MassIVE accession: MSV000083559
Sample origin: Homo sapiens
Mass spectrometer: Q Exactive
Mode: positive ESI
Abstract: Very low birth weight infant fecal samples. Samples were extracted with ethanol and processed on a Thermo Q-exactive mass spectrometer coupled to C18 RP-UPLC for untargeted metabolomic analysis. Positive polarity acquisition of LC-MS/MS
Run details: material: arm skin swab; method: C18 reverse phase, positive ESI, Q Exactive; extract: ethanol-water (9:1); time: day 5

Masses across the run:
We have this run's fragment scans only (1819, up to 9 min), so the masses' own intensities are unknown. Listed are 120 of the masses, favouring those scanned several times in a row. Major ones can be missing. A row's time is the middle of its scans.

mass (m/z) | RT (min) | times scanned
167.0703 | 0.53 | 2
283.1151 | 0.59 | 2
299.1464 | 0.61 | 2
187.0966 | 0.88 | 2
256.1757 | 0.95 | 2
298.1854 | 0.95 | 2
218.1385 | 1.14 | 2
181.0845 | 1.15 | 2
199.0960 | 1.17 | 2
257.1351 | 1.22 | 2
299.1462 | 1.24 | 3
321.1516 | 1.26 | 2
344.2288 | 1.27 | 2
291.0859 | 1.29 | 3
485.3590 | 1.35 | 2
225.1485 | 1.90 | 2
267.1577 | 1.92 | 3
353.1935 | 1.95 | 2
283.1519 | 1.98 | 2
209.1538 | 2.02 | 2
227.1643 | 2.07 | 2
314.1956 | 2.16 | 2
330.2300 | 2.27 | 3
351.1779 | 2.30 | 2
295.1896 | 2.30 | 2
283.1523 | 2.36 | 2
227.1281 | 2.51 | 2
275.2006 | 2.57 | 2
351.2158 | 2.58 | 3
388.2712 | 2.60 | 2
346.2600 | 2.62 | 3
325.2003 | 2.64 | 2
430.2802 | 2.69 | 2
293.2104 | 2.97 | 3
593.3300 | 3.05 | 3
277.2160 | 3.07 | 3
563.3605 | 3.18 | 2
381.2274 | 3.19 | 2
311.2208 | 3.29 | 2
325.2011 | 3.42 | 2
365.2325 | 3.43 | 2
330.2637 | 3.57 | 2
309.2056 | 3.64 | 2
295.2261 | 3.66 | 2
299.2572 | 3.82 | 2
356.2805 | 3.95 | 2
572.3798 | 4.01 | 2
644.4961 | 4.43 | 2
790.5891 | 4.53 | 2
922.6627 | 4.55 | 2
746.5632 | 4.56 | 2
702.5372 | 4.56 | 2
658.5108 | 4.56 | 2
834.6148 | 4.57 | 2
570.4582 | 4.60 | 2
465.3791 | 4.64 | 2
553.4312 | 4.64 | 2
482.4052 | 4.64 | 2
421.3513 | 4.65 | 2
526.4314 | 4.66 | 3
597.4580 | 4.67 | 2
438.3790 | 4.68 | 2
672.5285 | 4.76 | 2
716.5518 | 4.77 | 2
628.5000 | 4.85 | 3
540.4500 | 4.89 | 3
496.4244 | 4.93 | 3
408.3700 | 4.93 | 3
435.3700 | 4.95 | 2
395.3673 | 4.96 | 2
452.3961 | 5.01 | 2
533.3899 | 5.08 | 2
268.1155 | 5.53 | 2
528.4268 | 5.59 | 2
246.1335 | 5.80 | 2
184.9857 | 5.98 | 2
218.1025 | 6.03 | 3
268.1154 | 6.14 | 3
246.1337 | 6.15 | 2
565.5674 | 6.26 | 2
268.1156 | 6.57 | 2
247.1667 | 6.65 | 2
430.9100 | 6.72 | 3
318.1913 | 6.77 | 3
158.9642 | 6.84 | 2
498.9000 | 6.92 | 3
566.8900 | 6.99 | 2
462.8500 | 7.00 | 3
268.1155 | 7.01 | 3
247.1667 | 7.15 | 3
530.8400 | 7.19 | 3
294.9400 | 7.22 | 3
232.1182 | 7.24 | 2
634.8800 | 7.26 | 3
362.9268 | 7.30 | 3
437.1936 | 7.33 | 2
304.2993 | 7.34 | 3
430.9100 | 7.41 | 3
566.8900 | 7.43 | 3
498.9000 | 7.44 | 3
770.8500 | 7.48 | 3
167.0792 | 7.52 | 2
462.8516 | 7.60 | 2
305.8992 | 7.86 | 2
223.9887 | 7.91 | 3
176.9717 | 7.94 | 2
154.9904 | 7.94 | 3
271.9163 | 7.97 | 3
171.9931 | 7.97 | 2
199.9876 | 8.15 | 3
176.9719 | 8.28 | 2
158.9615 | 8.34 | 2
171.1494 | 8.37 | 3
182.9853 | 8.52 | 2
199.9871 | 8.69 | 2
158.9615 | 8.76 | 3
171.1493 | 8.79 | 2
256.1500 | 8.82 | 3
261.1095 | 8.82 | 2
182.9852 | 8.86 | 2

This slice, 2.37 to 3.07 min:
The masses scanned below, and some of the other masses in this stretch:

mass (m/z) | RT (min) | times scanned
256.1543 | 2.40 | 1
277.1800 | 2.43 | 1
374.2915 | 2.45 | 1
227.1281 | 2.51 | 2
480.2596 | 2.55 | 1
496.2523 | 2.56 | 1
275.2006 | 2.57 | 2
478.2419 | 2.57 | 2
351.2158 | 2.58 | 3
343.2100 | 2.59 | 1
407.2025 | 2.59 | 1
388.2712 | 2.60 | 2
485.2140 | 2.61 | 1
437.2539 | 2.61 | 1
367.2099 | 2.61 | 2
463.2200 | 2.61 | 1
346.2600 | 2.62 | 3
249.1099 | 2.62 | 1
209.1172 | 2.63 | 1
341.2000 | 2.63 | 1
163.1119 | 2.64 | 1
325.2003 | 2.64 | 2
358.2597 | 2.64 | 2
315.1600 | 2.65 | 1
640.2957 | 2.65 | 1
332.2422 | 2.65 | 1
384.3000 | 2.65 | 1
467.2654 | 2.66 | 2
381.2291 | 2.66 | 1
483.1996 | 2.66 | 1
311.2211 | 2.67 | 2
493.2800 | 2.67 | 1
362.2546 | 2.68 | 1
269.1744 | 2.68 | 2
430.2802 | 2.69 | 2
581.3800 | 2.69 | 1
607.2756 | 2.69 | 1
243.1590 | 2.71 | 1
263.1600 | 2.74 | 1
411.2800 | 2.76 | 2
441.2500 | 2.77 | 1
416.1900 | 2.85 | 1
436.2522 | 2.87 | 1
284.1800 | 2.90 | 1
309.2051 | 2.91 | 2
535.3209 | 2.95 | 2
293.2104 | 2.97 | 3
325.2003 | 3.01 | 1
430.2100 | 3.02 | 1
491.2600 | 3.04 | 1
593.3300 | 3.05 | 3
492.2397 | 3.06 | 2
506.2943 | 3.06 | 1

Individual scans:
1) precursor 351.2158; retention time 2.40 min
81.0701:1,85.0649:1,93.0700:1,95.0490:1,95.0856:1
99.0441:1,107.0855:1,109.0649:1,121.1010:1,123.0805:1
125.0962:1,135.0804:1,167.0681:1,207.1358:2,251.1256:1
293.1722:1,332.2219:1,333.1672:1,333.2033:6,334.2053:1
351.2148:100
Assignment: Ion formula probably C20H31O5+. A better scan would help confirm this.

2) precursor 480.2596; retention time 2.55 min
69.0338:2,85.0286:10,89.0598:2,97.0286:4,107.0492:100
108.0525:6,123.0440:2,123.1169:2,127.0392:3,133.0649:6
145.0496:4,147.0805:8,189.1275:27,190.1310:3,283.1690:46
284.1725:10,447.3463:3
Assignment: Level 2: 2-[1,7-bis(4-hydroxyphenyl)heptan-3-yloxy]-6-(hydroxymethyl)oxane-3,4,5-triol | C25H34O8 | [M+NH4]+ | OCC1OC(OC(CCCCc2ccc(O)cc2)CCc2ccc(O)cc2)C(O)C(O)C1O Isomers are not excluded.
Annotated peaks: 69.0338 C4H5O+; 85.0286 C4H5O2+; 97.0286 C5H5O2+; 107.0492 C7H7O+; 127.0392 C6H7O3+; 133.0649 C9H9O+; 145.0496 C6H9O4+; 147.0805 C10H11O+; 189.1275 C13H17O+; 283.1690 C19H23O2+ (loss of C6H15NO6)

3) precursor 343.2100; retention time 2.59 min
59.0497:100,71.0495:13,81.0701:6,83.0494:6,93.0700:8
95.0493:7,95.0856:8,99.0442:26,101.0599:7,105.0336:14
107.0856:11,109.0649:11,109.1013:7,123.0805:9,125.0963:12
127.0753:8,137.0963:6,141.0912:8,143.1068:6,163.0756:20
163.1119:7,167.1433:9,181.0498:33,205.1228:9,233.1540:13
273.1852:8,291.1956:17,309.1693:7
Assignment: Ion formula probably C18H31O6+. Estimated probability 0.78.
Annotated peaks: 59.0497 C3H7O+; 71.0495 C4H7O+; 81.0701 C6H9+; 83.0494 C5H7O+; 93.0700 C7H9+; 95.0493 C6H7O+; 95.0856 C7H11+; 99.0442 C5H7O2+; 101.0599 C5H9O2+; 105.0336 C7H5O+; 107.0856 C8H11+; 109.0649 C7H9O+; 109.1013 C8H13+; 123.0805 C8H11O+; 125.0963 C8H13O+; 127.0753 C7H11O2+; 137.0963 C9H13O+; 141.0912 C8H13O2+; 143.1068 C8H15O2+; 163.0756 C10H11O2+; 163.1119 C11H15O+ (loss of C7H16O5); 167.1433 C11H19O+ (loss of C7H12O5); 181.0498 C9H9O4+; 233.1540 C15H21O2+; 309.1693 C17H25O5+

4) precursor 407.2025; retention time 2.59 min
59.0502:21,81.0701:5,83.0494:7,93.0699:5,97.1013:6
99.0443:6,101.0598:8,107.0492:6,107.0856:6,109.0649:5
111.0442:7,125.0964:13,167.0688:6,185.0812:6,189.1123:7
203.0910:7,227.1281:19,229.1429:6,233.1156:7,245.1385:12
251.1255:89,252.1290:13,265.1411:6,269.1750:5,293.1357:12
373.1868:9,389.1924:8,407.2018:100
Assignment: C20H32NaO7+; most likely C20H32O7 as [M+Na]+. No structure assigned. A better scan would help confirm this. Estimated probability 0.80.
Annotated peaks: 81.0701 C6H9+; 83.0494 C5H7O+; 93.0699 C7H9+; 97.1013 C7H13+; 99.0443 C5H7O2+; 101.0598 C5H9O2+; 107.0492 C7H7O+; 107.0856 C8H11+; 109.0649 C7H9O+; 111.0442 C6H7O2+; 125.0964 C8H13O+; 167.0688 C7H12NaO3+; 185.0812 C9H13O4+; 189.1123 C9H17O4+; 203.0910 C9H15O5+; 227.1281 C12H19O4+ (loss of C8H13NaO3); 229.1429 C12H21O4+ (loss of C8H11NaO3); 233.1156 C12H18NaO3+ (loss of C8H14O4); 245.1385 C12H21O5+ (loss of C8H11NaO2); 251.1255 C12H20NaO4+ (loss of C8H12O3); 265.1411 C13H22NaO4+ (loss of C7H10O3); 269.1750 C15H25O4+ (loss of C5H7NaO3); 293.1357 C14H22NaO5+ (loss of C6H10O2); 389.1924 C20H30NaO6+ (loss of H2O); 407.2018 precursor

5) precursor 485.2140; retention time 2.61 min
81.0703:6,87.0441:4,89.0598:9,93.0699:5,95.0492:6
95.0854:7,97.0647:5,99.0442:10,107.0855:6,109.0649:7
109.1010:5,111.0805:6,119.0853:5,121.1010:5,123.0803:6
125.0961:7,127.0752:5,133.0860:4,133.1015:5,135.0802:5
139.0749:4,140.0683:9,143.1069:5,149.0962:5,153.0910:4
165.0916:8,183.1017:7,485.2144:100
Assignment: Comes out with scan 2, and the two masses fit one molecule, C25H34O8, as [M+NH4]+ there and [M+Na]+ here. So this ion is probably C25H34NaO8+.
Annotated peaks: 81.0703 C6H9+; 87.0441 C4H7O2+; 89.0598 C4H9O2+; 93.0699 C7H9+; 95.0492 C6H7O+; 95.0854 C7H11+; 97.0647 C6H9O+; 99.0442 C5H7O2+; 107.0855 C8H11+; 109.0649 C7H9O+; 109.1010 C8H13+; 111.0805 C7H11O+; 119.0853 C9H11+; 123.0803 C8H11O+; 125.0961 C8H13O+; 127.0752 C7H11O2+; 133.0860 C6H13O3+; 133.1015 C10H13+; 135.0802 C9H11O+; 139.0749 C8H11O2+; 143.1069 C8H15O2+; 149.0962 C10H13O+; 153.0910 C9H13O2+; 165.0916 C10H13O2+; 183.1017 C10H15O3+; 485.2144 precursor

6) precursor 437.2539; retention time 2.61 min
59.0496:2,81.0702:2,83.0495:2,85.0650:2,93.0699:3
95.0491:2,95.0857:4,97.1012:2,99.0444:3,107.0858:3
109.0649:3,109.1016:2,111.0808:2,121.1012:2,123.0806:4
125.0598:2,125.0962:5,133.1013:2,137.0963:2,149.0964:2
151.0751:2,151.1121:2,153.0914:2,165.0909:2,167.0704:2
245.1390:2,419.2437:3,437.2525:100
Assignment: Ion formula probably C24H38NO4S+. What was isolated is the M+1 isotope of that ion. Estimated probability 0.63.

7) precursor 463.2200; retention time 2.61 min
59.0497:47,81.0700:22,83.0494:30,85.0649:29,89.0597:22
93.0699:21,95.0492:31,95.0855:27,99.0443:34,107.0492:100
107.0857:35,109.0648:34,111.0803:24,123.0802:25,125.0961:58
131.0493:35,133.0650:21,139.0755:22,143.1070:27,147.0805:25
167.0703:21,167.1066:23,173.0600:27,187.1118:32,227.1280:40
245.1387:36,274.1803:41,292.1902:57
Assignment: Fragments with one fitting formula: 143.1070 C8H15O2+, 107.0857 C8H11+, 99.0443 C5H7O2+, 95.0855 C7H11+, 93.0699 C7H9+, 89.0597 C4H9O2+, 83.0494 C5H7O+, 81.0700 C6H9+, 59.0497 C3H7O+.

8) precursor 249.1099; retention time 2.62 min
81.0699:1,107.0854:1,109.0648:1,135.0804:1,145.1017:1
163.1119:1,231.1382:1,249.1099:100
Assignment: Ion formula probably C12H18NaO4+. Estimated probability 0.68.
Annotated peaks: 81.0699 C6H9+ (loss of C6H9NaO4); 107.0854 C8H11+ (loss of C4H7NaO4); 109.0648 C7H9O+ (loss of C5H9NaO3); 135.0804 C9H11O+ (loss of C3H7NaO3); 145.1017 C11H13+; 163.1119 C11H15O+ (loss of CH3NaO3); 249.1099 precursor
Structure candidates for C12H18O4 [M+Na]+, most likely first: 14% COC(=O)C(C)=CC1C(C(=O)OC)C1(C)C; 86% other

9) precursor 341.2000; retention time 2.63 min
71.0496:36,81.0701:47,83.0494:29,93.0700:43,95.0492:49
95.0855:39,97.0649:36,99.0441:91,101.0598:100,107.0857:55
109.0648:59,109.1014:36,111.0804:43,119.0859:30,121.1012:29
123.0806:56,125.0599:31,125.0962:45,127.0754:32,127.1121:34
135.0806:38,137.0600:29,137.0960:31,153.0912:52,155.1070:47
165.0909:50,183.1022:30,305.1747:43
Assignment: Fragments with one fitting formula: 155.1070 C9H15O2+, 127.1121 C8H15O+, 119.0859 C9H11+, 109.1014 C8H13+, 107.0857 C8H11+, 95.0855 C7H11+, 93.0700 C7H9+, 83.0494 C5H7O+, 81.0701 C6H9+, 71.0496 C4H7O+.

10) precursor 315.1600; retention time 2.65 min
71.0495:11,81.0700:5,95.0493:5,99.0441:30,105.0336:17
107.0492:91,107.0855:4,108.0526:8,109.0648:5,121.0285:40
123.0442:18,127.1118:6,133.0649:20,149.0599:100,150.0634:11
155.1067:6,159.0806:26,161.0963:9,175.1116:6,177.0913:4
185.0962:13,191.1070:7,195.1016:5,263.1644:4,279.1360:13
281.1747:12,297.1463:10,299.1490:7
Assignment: [M+H]+ of C19H22O4; probably Platyphyllonol, O=C(CCc1ccc(O)cc1)CC(O)CCc1ccc(O)cc1 or a near isomer. Estimated probability 0.76.
Annotated peaks: 71.0495 C4H7O+; 81.0700 C6H9+; 95.0493 C6H7O+; 99.0441 C5H7O2+; 105.0336 C7H5O+; 107.0492 C7H7O+; 107.0855 C8H11+; 109.0648 C7H9O+; 121.0285 C7H5O2+ (loss of C12H18O2); 123.0442 C7H7O2+ (loss of C12H16O2); 127.1118 C8H15O+ (loss of C11H8O3); 133.0649 C9H9O+ (loss of C10H14O3); 149.0599 C9H9O2+ (loss of C10H14O2); 155.1067 C9H15O2+ (loss of C10H8O2); 159.0806 C11H11O+ (loss of C8H12O3); 161.0963 C11H13O+ (loss of C8H10O3); 175.1116 C12H15O+ (loss of C7H8O3); 177.0913 C11H13O2+ (loss of C8H10O2); 185.0962 C13H13O+ (loss of C6H10O3); 191.1070 C12H15O2+ (loss of C7H8O2); 195.1016 C11H15O3+ (loss of C8H8O)
Structure candidates for C19H22O4 [M+H]+, most likely first: 36% Platyphyllonol, O=C(CCc1ccc(O)cc1)CC(O)CCc1ccc(O)cc1; 64% other

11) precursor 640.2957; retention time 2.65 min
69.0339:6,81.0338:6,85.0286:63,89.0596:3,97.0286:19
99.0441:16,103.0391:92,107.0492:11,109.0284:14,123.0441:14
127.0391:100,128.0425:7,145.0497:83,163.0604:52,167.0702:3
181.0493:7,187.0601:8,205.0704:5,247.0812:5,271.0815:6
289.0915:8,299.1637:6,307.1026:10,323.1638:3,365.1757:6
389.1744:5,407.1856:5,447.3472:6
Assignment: C31H46NO13+; most likely C31H42O13 as [M+NH4]+. No structure assigned. Estimated probability 0.99.
Annotated peaks: 69.0339 C4H5O+; 81.0338 C5H5O+; 85.0286 C4H5O2+; 97.0286 C5H5O2+; 99.0441 C5H7O2+; 103.0391 C4H7O3+; 107.0492 C7H7O+; 109.0284 C6H5O2+; 123.0441 C7H7O2+; 127.0391 C6H7O3+; 145.0497 C6H9O4+; 163.0604 C6H11O5+; 181.0493 C9H9O4+; 187.0601 C8H11O5+; 205.0704 C8H13O6+; 247.0812 C10H15O7+; 271.0815 C12H15O7+; 289.0915 C12H17O8+; 299.1637 C19H23O3+; 307.1026 C12H19O9+

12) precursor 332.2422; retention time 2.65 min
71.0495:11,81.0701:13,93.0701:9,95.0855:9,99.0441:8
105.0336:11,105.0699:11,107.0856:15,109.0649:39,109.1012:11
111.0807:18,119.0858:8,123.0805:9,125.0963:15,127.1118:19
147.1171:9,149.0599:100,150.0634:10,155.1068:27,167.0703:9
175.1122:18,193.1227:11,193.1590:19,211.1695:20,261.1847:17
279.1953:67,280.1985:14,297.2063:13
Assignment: C17H34NO5+; most likely C17H30O5 as [M+NH4]+. No structure assigned. Estimated probability 0.79.
Annotated peaks: 71.0495 C4H7O+; 81.0701 C6H9+; 93.0701 C7H9+; 95.0855 C7H11+; 99.0441 C5H7O2+; 105.0336 C7H5O+; 105.0699 C8H9+; 107.0856 C8H11+; 109.0649 C7H9O+; 109.1012 C8H13+; 111.0807 C7H11O+; 119.0858 C9H11+; 123.0805 C8H11O+; 125.0963 C8H13O+; 127.1118 C8H15O+; 147.1171 C11H15+; 149.0599 C9H9O2+; 155.1068 C9H15O2+ (loss of C8H19NO3); 167.0703 C9H11O3+; 175.1122 C12H15O+; 211.1695 C13H23O2+ (loss of C4H11NO3); 261.1847 C17H25O2+; 279.1953 C17H27O3+ (loss of 2 H2O + NH3); 297.2063 C17H29O4+ (loss of H2O + NH3)

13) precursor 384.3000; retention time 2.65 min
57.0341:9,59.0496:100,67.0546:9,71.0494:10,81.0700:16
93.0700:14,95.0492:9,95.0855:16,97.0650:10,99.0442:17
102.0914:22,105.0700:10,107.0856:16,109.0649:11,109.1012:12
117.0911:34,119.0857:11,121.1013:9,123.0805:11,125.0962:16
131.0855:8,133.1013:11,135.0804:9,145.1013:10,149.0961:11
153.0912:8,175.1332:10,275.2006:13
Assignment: Fragments with one fitting formula: 145.1013 C11H13+, 133.1013 C10H13+, 131.0855 C10H11+, 119.0857 C9H11+, 109.1012 C8H13+, 107.0856 C8H11+, 105.0700 C8H9+, 95.0855 C7H11+, 93.0700 C7H9+, 81.0700 C6H9+, 71.0494 C4H7O+, 67.0546 C5H7+, 59.0496 C3H7O+, 57.0341 C3H5O+.

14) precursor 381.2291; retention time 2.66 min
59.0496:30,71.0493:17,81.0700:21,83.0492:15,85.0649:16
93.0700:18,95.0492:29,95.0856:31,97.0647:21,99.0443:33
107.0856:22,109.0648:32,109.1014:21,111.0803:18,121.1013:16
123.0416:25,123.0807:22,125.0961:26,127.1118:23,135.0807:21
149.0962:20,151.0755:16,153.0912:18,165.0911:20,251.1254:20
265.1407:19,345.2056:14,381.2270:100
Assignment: Ion formula probably C21H33O6+. Estimated probability 0.74.
Annotated peaks: 59.0496 C3H7O+; 71.0493 C4H7O+; 81.0700 C6H9+; 83.0492 C5H7O+; 85.0649 C5H9O+; 93.0700 C7H9+; 95.0492 C6H7O+; 95.0856 C7H11+; 97.0647 C6H9O+; 99.0443 C5H7O2+; 107.0856 C8H11+; 109.0648 C7H9O+; 109.1014 C8H13+; 111.0803 C7H11O+; 123.0807 C8H11O+; 125.0961 C8H13O+; 127.1118 C8H15O+; 135.0807 C9H11O+; 149.0962 C10H13O+; 151.0755 C9H11O2+; 153.0912 C9H13O2+; 165.0911 C10H13O2+; 345.2056 C21H29O4+ (loss of 2 H2O); 381.2270 precursor

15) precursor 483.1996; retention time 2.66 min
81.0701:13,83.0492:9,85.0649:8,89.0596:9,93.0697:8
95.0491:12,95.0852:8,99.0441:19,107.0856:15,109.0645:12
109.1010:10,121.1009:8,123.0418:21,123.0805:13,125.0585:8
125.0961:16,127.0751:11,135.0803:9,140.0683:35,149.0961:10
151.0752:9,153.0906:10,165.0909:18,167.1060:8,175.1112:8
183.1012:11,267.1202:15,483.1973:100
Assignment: Ion formula probably C25H32NaO8+. This ion alone may not settle the call. Estimated probability 0.69.
Annotated peaks: 81.0701 C6H9+; 83.0492 C5H7O+; 85.0649 C5H9O+; 89.0596 C4H9O2+; 93.0697 C7H9+; 95.0491 C6H7O+; 95.0852 C7H11+; 99.0441 C5H7O2+; 107.0856 C8H11+; 109.0645 C7H9O+; 109.1010 C8H13+; 123.0418 C5H8NaO2+; 123.0805 C8H11O+; 125.0961 C8H13O+; 127.0751 C7H11O2+; 135.0803 C9H11O+; 149.0961 C10H13O+; 151.0752 C9H11O2+; 153.0906 C9H13O2+; 165.0909 C10H13O2+; 167.1060 C10H15O2+; 175.1112 C12H15O+; 183.1012 C10H15O3+; 267.1202 C12H20NaO5+; 483.1973 precursor

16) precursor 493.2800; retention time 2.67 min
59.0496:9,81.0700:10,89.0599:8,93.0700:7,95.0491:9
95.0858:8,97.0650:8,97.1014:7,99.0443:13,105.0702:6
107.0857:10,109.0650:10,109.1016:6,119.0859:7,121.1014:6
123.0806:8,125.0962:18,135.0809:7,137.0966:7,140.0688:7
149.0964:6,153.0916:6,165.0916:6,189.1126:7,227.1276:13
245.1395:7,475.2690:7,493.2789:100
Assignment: Ion formula probably C27H41O8+. Estimated probability 0.56.
Annotated peaks: 59.0496 C3H7O+; 81.0700 C6H9+; 93.0700 C7H9+; 95.0491 C6H7O+; 95.0858 C7H11+; 97.0650 C6H9O+; 97.1014 C7H13+; 99.0443 C5H7O2+; 105.0702 C8H9+; 107.0857 C8H11+; 109.0650 C7H9O+; 109.1016 C8H13+; 119.0859 C9H11+; 123.0806 C8H11O+; 125.0962 C8H13O+; 135.0809 C9H11O+; 137.0966 C9H13O+; 149.0964 C10H13O+; 153.0916 C9H13O2+; 165.0916 C10H13O2+; 189.1126 C9H17O4+; 227.1276 C12H19O4+; 245.1395 C12H21O5+; 475.2690 C27H39O7+ (loss of H2O); 493.2789 precursor

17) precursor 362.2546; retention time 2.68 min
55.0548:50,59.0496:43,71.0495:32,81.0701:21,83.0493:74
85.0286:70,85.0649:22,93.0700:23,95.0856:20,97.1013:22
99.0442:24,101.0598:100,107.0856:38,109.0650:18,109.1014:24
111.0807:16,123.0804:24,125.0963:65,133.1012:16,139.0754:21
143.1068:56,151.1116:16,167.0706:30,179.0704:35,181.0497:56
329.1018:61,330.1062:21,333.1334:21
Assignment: C18H36NO6+; most likely C18H32O6 as [M+NH4]+. No structure assigned. Estimated probability 0.88.
Annotated peaks: 55.0548 C4H7+; 59.0496 C3H7O+; 71.0495 C4H7O+; 81.0701 C6H9+; 83.0493 C5H7O+; 85.0286 C4H5O2+; 85.0649 C5H9O+; 93.0700 C7H9+; 95.0856 C7H11+; 97.1013 C7H13+; 99.0442 C5H7O2+; 101.0598 C5H9O2+; 107.0856 C8H11+; 109.0650 C7H9O+; 109.1014 C8H13+; 111.0807 C7H11O+; 123.0804 C8H11O+; 125.0963 C8H13O+; 133.1012 C10H13+; 139.0754 C8H11O2+; 143.1068 C8H15O2+; 151.1116 C10H15O+; 167.0706 C9H11O3+; 179.0704 C10H11O3+; 181.0497 C9H9O4+

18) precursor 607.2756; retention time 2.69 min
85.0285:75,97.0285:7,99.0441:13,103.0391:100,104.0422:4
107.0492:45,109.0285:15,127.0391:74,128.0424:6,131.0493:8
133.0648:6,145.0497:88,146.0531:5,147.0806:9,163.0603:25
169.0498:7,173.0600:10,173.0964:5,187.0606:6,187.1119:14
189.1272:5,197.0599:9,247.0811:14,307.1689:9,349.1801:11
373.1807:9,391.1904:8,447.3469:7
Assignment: C31H43O12+; most likely C31H42O12 as [M+H]+. No structure assigned. Estimated probability 0.90.
Annotated peaks: 85.0285 C4H5O2+; 97.0285 C5H5O2+; 99.0441 C5H7O2+; 103.0391 C4H7O3+; 107.0492 C7H7O+; 109.0285 C6H5O2+; 127.0391 C6H7O3+; 131.0493 C9H7O+; 133.0648 C9H9O+; 145.0497 C6H9O4+; 147.0806 C10H11O+; 163.0603 C6H11O5+; 169.0498 C8H9O4+; 173.0600 C11H9O2+; 173.0964 C12H13O+; 187.0606 C8H11O5+; 187.1119 C13H15O+; 189.1272 C13H17O+; 197.0599 C13H9O2+; 247.0811 C10H15O7+; 307.1689 C21H23O2+; 349.1801 C23H25O3+
Structure candidates for C31H42O12 [M+H]+, most likely first: 13% CC(O)(CC(=O)O)CC(=O)OCC1OC(OC(CCCCc2ccc(O)cc2)CCc2ccc(O)cc2)C(O)C(O)C1O (in silico); 87% other

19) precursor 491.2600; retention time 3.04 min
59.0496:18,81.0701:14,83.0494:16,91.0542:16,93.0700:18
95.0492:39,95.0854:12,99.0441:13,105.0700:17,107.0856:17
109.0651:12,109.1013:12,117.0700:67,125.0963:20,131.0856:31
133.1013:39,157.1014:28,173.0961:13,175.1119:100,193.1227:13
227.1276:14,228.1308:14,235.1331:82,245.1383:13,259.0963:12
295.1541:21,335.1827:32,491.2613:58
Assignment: C25H40NaO8+; most likely C25H40O8 as [M+Na]+. No structure assigned. A better scan would help confirm this. Estimated probability 0.72.
Annotated peaks: 59.0496 C3H7O+; 81.0701 C6H9+; 83.0494 C5H7O+; 91.0542 C7H7+; 93.0700 C7H9+; 95.0492 C6H7O+; 95.0854 C7H11+; 99.0441 C5H7O2+; 105.0700 C8H9+; 107.0856 C8H11+; 109.0651 C7H9O+; 109.1013 C8H13+; 117.0700 C9H9+; 125.0963 C8H13O+; 131.0856 C10H11+; 133.1013 C10H13+; 157.1014 C12H13+; 173.0961 C12H13O+; 175.1119 C12H15O+; 193.1227 C12H17O2+; 227.1276 C12H19O4+; 235.1331 C14H19O3+; 245.1383 C12H21O5+; 259.0963 C15H15O4+; 295.1541 C16H23O5+ (loss of C9H17NaO3); 335.1827 C17H28NaO5+ (loss of C8H12O3); 491.2613 precursor

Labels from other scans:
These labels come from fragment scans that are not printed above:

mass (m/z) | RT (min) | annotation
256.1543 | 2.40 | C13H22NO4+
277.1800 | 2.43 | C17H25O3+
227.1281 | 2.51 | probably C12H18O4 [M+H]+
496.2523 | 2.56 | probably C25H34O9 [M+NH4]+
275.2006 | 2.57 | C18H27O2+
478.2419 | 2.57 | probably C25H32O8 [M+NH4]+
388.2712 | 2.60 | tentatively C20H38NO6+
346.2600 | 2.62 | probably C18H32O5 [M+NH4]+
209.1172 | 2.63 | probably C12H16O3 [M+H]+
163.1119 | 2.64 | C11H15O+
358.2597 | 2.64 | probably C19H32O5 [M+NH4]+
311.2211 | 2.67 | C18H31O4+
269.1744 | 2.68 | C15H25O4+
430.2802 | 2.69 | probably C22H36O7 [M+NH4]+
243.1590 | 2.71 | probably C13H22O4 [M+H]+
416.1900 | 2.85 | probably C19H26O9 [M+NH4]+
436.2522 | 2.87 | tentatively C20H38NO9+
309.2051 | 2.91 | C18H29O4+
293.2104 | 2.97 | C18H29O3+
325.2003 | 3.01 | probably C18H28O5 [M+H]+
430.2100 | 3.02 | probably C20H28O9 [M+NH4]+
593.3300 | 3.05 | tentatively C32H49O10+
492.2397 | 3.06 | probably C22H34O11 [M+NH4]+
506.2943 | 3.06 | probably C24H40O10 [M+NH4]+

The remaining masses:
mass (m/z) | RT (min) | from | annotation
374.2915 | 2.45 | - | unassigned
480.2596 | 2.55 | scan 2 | putatively 2-[1,7-bis(4-hydroxyphenyl)heptan-3-yloxy]-6-(hydroxymethyl)oxane-3,4,5-triol or an isomer, C25H34O8 [M+NH4]+
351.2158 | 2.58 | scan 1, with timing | tentatively C20H31O5+, though it may just be [M+Na]+ of the molecule that gives 346.2600 (C18H32O5)
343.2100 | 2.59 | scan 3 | tentatively C18H31O6+
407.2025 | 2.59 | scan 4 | probably C20H32O7 [M+Na]+
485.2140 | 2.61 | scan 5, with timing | probably [M+Na]+ of the molecule that gives 480.2596 (C25H34O8)
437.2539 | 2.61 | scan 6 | perhaps an isotope peak of C24H38NO4S+
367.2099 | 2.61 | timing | probably [M+Na]+ of the molecule that gives 362.2546 (C18H32O6)
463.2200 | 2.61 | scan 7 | unassigned
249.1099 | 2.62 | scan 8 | tentatively C12H18NaO4+
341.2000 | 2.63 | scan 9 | unassigned
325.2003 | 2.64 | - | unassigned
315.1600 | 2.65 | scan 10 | likely Platyphyllonol or an isomer, C19H22O4 [M+H]+
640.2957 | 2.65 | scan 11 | probably C31H42O13 [M+NH4]+
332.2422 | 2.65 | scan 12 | probably C17H30O5 [M+NH4]+
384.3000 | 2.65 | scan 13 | unassigned
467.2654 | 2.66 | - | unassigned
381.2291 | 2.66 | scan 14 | tentatively C21H33O6+
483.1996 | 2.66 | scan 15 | tentatively C25H32NaO8+
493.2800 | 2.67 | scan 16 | tentatively C27H41O8+
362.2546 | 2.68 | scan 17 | probably C18H32O6 [M+NH4]+
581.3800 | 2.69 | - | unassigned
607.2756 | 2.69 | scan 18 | probably C31H42O12 [M+H]+
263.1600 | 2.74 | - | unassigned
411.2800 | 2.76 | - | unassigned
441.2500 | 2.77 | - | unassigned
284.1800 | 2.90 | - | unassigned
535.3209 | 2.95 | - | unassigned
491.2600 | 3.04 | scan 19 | probably C25H40O8 [M+Na]+

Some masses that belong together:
- At 2.55 min, 2 masses probably come from one molecule, putatively 2-[1,7-bis(4-hydroxyphenyl)heptan-3-yloxy]-6-(hydroxymethyl)oxane-3,4,5-triol or an isomer (C25H34O8): 480.2596 [M+NH4]+ and 485.2140 [M+Na]+.
- At 2.68 min, 2 masses probably come from one molecule, C18H32O6: 362.2546 [M+NH4]+ and 367.2099 [M+Na]+.